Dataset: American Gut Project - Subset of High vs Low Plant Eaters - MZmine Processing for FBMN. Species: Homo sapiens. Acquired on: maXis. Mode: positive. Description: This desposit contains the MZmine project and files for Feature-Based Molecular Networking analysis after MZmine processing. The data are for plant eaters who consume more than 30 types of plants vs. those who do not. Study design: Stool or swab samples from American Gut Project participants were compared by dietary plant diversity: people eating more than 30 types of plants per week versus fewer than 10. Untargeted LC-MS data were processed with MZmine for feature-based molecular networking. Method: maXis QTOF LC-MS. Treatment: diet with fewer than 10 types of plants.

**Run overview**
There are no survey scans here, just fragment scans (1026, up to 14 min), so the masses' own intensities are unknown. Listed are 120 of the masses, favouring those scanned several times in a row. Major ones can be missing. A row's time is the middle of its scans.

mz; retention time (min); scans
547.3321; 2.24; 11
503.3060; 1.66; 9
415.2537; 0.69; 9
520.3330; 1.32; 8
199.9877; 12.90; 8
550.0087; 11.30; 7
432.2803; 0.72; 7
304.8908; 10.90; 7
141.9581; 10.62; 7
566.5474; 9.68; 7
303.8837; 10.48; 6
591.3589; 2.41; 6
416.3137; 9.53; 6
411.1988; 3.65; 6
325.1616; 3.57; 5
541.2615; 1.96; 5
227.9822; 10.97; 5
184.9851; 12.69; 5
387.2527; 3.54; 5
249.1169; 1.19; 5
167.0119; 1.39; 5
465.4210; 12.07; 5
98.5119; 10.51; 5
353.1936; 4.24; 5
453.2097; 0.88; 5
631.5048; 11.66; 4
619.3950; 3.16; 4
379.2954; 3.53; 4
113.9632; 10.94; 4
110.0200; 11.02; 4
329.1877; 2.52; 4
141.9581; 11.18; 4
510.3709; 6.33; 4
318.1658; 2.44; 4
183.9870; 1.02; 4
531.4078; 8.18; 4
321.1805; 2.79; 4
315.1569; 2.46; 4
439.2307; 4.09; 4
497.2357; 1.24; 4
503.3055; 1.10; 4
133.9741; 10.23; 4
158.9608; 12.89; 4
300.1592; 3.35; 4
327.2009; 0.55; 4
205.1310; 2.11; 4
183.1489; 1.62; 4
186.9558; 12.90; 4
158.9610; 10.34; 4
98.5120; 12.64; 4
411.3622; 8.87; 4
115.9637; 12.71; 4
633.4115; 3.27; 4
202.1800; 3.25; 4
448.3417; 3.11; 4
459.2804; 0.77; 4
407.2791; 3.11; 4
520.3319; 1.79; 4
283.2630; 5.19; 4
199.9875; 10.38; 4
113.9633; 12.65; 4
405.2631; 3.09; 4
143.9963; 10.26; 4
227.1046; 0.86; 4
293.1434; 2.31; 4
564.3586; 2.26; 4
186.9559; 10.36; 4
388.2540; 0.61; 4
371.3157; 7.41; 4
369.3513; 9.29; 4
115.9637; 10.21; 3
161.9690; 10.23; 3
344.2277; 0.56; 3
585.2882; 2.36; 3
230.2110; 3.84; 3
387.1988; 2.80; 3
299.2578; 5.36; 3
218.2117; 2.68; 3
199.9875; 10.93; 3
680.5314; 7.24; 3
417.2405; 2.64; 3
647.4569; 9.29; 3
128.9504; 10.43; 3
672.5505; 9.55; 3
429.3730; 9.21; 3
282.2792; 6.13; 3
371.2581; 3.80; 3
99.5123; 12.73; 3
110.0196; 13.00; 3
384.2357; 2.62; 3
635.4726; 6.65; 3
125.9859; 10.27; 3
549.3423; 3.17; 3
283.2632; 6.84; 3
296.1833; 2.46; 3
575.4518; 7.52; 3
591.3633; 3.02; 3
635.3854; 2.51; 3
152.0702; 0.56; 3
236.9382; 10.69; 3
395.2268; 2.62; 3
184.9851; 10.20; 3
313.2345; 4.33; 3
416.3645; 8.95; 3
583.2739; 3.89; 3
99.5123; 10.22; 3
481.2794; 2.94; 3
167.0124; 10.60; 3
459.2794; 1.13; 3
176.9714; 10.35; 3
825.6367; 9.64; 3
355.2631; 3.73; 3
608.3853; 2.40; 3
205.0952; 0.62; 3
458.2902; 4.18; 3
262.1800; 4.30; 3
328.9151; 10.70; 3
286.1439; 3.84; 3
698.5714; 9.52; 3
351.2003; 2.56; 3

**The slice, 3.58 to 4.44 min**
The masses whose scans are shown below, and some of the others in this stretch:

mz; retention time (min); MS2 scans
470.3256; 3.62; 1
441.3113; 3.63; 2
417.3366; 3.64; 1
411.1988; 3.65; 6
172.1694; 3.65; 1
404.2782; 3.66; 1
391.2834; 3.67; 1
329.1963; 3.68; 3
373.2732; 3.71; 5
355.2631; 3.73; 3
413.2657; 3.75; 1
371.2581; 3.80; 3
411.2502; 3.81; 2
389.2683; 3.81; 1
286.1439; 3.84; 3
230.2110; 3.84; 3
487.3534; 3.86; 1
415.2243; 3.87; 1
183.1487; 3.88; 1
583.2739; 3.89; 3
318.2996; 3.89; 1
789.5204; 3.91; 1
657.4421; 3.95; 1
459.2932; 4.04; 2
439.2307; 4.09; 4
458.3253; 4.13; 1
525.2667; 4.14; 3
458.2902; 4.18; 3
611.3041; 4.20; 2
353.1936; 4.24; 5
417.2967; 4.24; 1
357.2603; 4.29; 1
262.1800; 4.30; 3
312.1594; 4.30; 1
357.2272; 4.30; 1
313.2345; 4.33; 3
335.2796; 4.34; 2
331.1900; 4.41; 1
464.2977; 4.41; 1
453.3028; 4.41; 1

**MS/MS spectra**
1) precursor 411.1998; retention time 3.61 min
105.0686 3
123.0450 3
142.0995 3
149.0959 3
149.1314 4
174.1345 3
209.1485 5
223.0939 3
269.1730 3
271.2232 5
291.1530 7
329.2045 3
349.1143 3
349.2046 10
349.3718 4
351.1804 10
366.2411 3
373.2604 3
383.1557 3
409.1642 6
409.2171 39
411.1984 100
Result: Composition C19H32NaO8+; not identified further. This scan alone may not settle the call.

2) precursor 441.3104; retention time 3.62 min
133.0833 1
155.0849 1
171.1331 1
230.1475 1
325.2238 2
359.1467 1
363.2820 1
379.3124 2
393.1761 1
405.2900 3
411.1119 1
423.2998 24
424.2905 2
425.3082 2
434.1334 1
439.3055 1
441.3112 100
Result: Tentative composition C27H41N2O3+. Estimated probability 0.80.
Assigned peaks:
423.2998 C27H39N2O2+ (H2O lost)
405.2900 C27H37N2O+ (2 H2O lost)
155.0849 C12H11+

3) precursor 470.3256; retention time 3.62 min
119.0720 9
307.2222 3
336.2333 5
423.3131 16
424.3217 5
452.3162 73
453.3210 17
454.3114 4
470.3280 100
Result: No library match. Formula candidates: C29H44NO4+, score 0.93. If right, neutral C29H43NO4, [M+H]+.

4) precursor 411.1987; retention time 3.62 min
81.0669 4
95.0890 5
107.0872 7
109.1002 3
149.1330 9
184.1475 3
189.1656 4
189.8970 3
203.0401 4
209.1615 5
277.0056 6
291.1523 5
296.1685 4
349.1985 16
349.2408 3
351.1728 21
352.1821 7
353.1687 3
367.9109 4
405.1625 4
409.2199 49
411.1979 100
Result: Tentative composition C19H32NaO8+.

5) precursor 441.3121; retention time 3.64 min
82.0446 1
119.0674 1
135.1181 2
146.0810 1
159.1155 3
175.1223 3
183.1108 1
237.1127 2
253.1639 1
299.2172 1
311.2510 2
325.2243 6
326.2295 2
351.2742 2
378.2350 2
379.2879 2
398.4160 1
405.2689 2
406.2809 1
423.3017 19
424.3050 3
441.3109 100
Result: Tentative composition C27H41N2O3+. This scan alone may not settle the call.

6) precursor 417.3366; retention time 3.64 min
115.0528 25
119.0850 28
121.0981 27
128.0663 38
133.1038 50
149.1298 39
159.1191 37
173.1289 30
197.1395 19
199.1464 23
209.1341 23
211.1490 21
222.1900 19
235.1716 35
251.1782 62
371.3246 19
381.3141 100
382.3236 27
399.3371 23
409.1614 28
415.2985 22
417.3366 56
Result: Tentative composition C27H45O3+. Much of the strong signal is not assigned to this ion.

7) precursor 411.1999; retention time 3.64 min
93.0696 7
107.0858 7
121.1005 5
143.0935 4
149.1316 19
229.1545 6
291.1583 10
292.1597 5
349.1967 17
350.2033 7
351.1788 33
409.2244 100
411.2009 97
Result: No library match. No formula scored well. Neutral losses: C2H4O2 to 351.1788. Small ions: 149.1316 C11H17+, 93.0696 C7H9+.

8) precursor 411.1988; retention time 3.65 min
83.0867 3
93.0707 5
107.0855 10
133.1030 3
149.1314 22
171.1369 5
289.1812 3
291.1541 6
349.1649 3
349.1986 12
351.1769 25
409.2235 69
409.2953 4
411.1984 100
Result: Ion C19H32NaO8+, likely [M+Na]+ of C19H32O8; structure open.

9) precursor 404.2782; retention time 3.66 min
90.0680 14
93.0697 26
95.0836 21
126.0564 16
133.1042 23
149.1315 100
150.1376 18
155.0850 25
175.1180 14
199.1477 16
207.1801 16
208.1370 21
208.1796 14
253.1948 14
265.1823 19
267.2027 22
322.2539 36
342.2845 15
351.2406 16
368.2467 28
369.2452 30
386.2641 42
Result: Tentative composition C24H38NO4+. This spectrum alone may not be enough to confirm it.

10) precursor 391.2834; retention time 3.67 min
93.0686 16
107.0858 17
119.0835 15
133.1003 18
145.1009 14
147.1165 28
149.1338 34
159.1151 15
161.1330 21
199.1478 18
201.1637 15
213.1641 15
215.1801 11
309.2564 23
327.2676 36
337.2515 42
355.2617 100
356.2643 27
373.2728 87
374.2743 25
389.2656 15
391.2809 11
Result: [M+H]+ of C24H38O4. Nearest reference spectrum 12-Ketolithocholic acid, CC(CCC(=O)O)C1CCC2C3CCC4CC(O)CCC4(C)C3CC(=O)C12C; the fit is partial, so an isomer is as likely. (Lipids and lipid-like molecules / Steroids and steroid derivatives).
Assigned peaks:
391.2809 C24H39O4+ (precursor)
373.2728 C24H37O3+ (H2O lost)
355.2617 C24H35O2+ (2 H2O lost)
337.2515 C24H33O+ (3 H2O lost)
327.2676 C23H35O+ (CH2O2 + H2O lost)
309.2564 C23H33+
213.1641 C16H21+
201.1637 C15H21+
199.1478 C15H19+
161.1330 C12H17+
147.1165 C11H15+
145.1009 C11H13+
133.1003 C10H13+
107.0858 C8H11+

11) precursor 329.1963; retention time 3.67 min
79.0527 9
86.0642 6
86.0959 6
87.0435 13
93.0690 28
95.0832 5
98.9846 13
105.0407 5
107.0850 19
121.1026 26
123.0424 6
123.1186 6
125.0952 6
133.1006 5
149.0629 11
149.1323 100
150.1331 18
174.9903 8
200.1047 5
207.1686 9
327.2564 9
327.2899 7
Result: Composition C17H29O6+; not identified further. This scan alone may not settle the call. Estimated probability 0.92.
Assigned peaks:
149.1323 C11H17+
133.1006 C10H13+
125.0952 C8H13O+
107.0850 C8H11+
93.0690 C7H9+
87.0435 C4H7O2+
Possible structures for C17H28O6 [M+H]+ (probability):
2-(1-adamantylmethoxy)-6-(hydroxymethyl)oxane-3,4,5-triol, OCC1OC(OCC23CC4CC(CC(C4)C2)C3)C(O)C(O)C1O: 0.12
2-(2-hydroxypropanoyloxy)propanoyl undec-10-enoate, C=CCCCCCCCCC(=O)OC(=O)C(C)OC(=O)C(C)O: 0.03
other: 0.85

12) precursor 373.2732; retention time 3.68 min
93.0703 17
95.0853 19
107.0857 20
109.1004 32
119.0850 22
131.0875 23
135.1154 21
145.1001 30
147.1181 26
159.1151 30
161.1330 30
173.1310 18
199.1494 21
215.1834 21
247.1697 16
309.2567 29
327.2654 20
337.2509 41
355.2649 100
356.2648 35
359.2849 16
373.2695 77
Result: Comes out with scan 10, and the two masses fit one molecule, C24H38O4, as [M+H]+ there and [M+H-H2O]+ here. From this scan alone: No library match. No formula scored well. Neutral losses: 2 H2O to 337.2509, CH2O2 + H2O to 309.2567. Small ions: 119.0850 C9H11+, 109.1004 C8H13+, 107.0857 C8H11+, 95.0853 C7H11+.

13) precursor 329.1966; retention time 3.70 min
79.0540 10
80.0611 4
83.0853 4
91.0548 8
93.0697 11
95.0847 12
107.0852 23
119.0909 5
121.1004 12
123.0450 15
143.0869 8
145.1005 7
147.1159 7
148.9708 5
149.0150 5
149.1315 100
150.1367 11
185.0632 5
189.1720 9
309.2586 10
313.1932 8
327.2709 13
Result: Ion C17H29O6+, likely [M+H]+ of C17H28O6; structure open. This scan alone may not settle the call. Estimated probability 0.88.
Assigned peaks:
149.1315 C11H17+
147.1159 C11H15+
145.1005 C11H13+
121.1004 C9H13+
107.0852 C8H11+
95.0847 C7H11+
93.0697 C7H9+
91.0548 C7H7+
83.0853 C6H11+
79.0540 C6H7+

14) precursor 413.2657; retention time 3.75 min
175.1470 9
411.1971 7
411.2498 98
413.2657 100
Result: Composition C24H38NaO4+; not identified further. This ion alone may not settle the call.

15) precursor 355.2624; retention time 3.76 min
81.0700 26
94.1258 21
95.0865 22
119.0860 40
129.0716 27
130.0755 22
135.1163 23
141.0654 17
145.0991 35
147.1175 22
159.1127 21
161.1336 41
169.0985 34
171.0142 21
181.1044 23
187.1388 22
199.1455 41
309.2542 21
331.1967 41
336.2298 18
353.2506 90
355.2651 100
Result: Appears at about the same time as scan 10, and together they fit one molecule, C24H38O4, as [M+H]+ there and [M+H-2H2O]+ here. Going by this scan only: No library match. No formula scored well. Small ions: 141.0654 C6H9N2O2+, 135.1163 C10H15+, 81.0700 C6H9+.

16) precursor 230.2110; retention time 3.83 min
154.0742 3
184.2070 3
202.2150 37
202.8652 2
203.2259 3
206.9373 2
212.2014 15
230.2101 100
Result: Ion C13H28NO2+, likely [M+H]+ of C13H27NO2; structure open. This scan alone may not settle the call. Estimated probability 0.89.
Assigned peaks:
230.2101 C13H28NO2+ (precursor)
202.2150 C12H28NO+ (CO lost)

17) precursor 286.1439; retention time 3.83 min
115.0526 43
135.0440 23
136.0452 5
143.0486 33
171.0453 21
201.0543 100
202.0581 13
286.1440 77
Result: Composition C17H20NO3+; not identified further. Estimated probability 0.98. Class: Benzodioxoles. This scan alone may not settle the call.
Assigned peaks:
286.1440 C17H20NO3+ (precursor)
201.0543 C12H9O3+ (C5H11N lost)
143.0486 C10H7O+
135.0440 C8H7O2+

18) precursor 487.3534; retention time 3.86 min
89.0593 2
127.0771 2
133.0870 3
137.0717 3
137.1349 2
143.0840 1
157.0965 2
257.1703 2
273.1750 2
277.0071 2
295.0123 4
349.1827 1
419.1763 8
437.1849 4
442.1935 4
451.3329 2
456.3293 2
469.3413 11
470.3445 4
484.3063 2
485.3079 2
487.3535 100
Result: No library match. No formula scored well. Neutral losses: H2O to 469.3413. Small ions: 157.0965 C7H13N2O2+, 89.0593 C4H9O2+.

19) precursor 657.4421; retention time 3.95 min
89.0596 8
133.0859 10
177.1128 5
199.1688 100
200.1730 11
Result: [M+H]+ of C32H64O13; a weak lead is CCCCCCCCCC(=O)OCCOCCOCCOCCOCCOCCOCCOCCOCCOCCOCCO or something close to it. Estimated probability 0.52.
Assigned peaks:
199.1688 C12H23O2+
133.0859 C6H13O3+
89.0596 C4H9O2+
Possible structures for C32H64O13 [M+H]+ (probability):
CCCCCCCCCC(=O)OCCOCCOCCOCCOCCOCCOCCOCCOCCOCCOCCO: 0.47
other: 0.53

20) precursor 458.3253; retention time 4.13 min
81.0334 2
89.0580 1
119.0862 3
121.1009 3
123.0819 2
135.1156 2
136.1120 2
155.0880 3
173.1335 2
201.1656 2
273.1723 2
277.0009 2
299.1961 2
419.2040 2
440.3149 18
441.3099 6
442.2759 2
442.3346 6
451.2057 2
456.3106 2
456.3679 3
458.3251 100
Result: Tentative composition C28H44NO4+. Estimated probability 0.80.
Assigned peaks:
458.3251 C28H44NO4+ (precursor)
440.3149 C28H42NO3+ (H2O lost)
136.1120 C9H14N+
135.1156 C10H15+
121.1009 C9H13+
119.0862 C9H11+
81.0334 C5H5O+

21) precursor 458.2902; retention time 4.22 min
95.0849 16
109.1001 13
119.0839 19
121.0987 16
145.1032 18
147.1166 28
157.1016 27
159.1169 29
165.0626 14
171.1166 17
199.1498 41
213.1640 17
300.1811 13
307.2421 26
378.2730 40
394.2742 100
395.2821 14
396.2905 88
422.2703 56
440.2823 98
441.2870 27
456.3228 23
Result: Tentative composition C27H40NO5+.

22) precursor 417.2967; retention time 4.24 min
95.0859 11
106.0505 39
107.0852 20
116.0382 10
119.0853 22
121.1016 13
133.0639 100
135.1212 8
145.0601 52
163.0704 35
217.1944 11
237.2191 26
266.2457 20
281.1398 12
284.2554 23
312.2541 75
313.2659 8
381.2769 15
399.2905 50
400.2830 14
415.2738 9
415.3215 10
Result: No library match. No formula scored well. Small ions: 145.0601 C5H9N2O3+, 119.0853 C9H11+, 107.0852 C8H11+.

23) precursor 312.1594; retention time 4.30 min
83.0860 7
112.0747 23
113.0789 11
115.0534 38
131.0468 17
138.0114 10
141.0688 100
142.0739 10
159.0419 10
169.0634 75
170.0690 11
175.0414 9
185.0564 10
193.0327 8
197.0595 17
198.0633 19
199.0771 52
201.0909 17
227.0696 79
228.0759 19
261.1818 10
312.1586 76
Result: Tentatively Piperettine, O=C(C=CC=CC=Cc1ccc2c(c1)OCO2)N1CCCCC1 (C19H21NO3, [M+H]+). This scan alone may not settle the call. Estimated probability 0.65.
Assigned peaks:
312.1586 C19H22NO3+ (precursor)
227.0696 C14H11O3+ (C5H11N lost)
201.0909 C13H13O2+
197.0595 C13H9O2+
169.0634 C12H9O+
141.0688 C11H9+
115.0534 C9H7+
112.0747 C6H10NO+
83.0860 C6H11+
Possible structures for C19H21NO3 [M+H]+ (probability):
Piperettine, O=C(C=CC=CC=Cc1ccc2c(c1)OCO2)N1CCCCC1: 0.65
other: 0.35

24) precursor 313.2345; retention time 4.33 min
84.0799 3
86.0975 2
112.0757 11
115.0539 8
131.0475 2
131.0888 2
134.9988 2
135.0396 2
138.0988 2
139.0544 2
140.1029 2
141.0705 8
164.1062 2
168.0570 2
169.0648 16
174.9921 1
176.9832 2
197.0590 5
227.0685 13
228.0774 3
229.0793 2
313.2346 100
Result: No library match. No formula scored well. Small ions: 112.0757 C6H10NO+.

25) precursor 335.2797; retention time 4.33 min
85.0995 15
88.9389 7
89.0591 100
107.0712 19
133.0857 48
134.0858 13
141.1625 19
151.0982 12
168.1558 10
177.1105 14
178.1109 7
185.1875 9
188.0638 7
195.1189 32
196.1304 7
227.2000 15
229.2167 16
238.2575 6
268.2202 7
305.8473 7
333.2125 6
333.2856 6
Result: Ion C18H39O5+, likely [M+H]+ of C18H38O5; structure open. Estimated probability 0.91. Class: Organooxygen compounds. This scan alone may not settle the call.
Assigned peaks:
141.1625 C10H21+
Possible structures for C18H38O5 [M+H]+ (probability):
2-[2-[2-(2-decan-2-yloxyethoxy)ethoxy]ethoxy]ethanol, CCCCCCCCC(C)OCCOCCOCCOCCO: 0.17
2-[2-[2-(2-decoxyethoxy)ethoxy]ethoxy]ethanol, CCCCCCCCCCOCCOCCOCCOCCO: 0.14
other: 0.69

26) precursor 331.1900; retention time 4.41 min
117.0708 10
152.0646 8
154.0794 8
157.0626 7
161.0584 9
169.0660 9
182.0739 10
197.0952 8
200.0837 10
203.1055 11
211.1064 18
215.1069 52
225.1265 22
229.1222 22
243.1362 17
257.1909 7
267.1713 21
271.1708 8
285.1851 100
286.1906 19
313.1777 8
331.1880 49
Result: Tentatively Carnosol, CC(C)c1cc2c(c(O)c1O)C13CCCC(C)(C)C1CC2OC3=O (C20H26O4, [M+H]+).

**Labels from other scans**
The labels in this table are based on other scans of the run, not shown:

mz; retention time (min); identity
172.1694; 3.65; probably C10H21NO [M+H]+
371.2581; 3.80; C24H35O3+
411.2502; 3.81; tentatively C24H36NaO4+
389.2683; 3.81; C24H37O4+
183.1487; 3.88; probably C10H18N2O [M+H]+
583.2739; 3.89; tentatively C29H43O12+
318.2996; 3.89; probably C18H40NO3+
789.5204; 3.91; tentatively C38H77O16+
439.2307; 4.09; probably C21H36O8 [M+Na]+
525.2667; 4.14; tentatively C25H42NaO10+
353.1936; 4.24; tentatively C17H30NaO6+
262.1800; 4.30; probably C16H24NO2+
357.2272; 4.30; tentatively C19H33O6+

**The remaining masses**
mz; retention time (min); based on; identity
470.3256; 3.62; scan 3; unknown
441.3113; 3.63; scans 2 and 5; tentatively C27H41N2O3+
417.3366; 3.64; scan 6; tentatively C27H45O3+ (the spectrum may be mixed)
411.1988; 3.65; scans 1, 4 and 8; probably C19H32O8 [M+Na]+
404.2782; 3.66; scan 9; tentatively C24H38NO4+
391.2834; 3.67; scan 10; tentatively 12-Ketolithocholic acid or an isomer, C24H38O4 [M+H]+
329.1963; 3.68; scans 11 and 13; probably C17H28O6 [M+H]+
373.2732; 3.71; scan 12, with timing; probably [M+H-H2O]+ of the molecule that gives 391.2834 (tentatively 12-Ketolithocholic acid or an isomer)
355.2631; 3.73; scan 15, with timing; probably [M+H-2H2O]+ of the molecule that gives 391.2834 (tentatively 12-Ketolithocholic acid or an isomer)
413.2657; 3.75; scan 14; probably C24H38NaO4+
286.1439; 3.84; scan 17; probably C17H20NO3+
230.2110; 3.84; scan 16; probably C13H27NO2 [M+H]+
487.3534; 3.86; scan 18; unknown
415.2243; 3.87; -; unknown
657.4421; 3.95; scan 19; tentatively CCCCCCCCCC(=O)OCCOCCOCCOCCOCCOCCOCCOCCOCCOCCOCCO or an isomer, C32H64O13 [M+H]+, usually a lab contaminant
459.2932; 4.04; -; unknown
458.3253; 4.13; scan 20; tentatively C28H44NO4+
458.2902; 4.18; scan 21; tentatively C27H40NO5+
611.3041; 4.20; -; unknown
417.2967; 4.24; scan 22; unknown
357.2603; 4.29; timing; probably [M+Na]+ of the molecule that gives 335.2796 (C18H38O5)
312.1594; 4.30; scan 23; tentatively Piperettine, C19H21NO3 [M+H]+
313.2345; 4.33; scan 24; unknown
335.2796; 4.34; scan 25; probably C18H38O5 [M+H]+
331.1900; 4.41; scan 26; tentatively Carnosol, C20H26O4 [M+H]+
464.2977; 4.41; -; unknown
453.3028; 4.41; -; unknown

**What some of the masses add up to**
- At 3.67 min, 3 masses probably come from one molecule, tentatively 12-Ketolithocholic acid or an isomer (C24H38O4): 391.2834 [M+H]+, 373.2732 [M+H-H2O]+ and 355.2631 [M+H-2H2O]+.
- At 4.34 min, 2 masses probably come from one molecule, C18H38O5: 335.2796 [M+H]+ and 357.2603 [M+Na]+.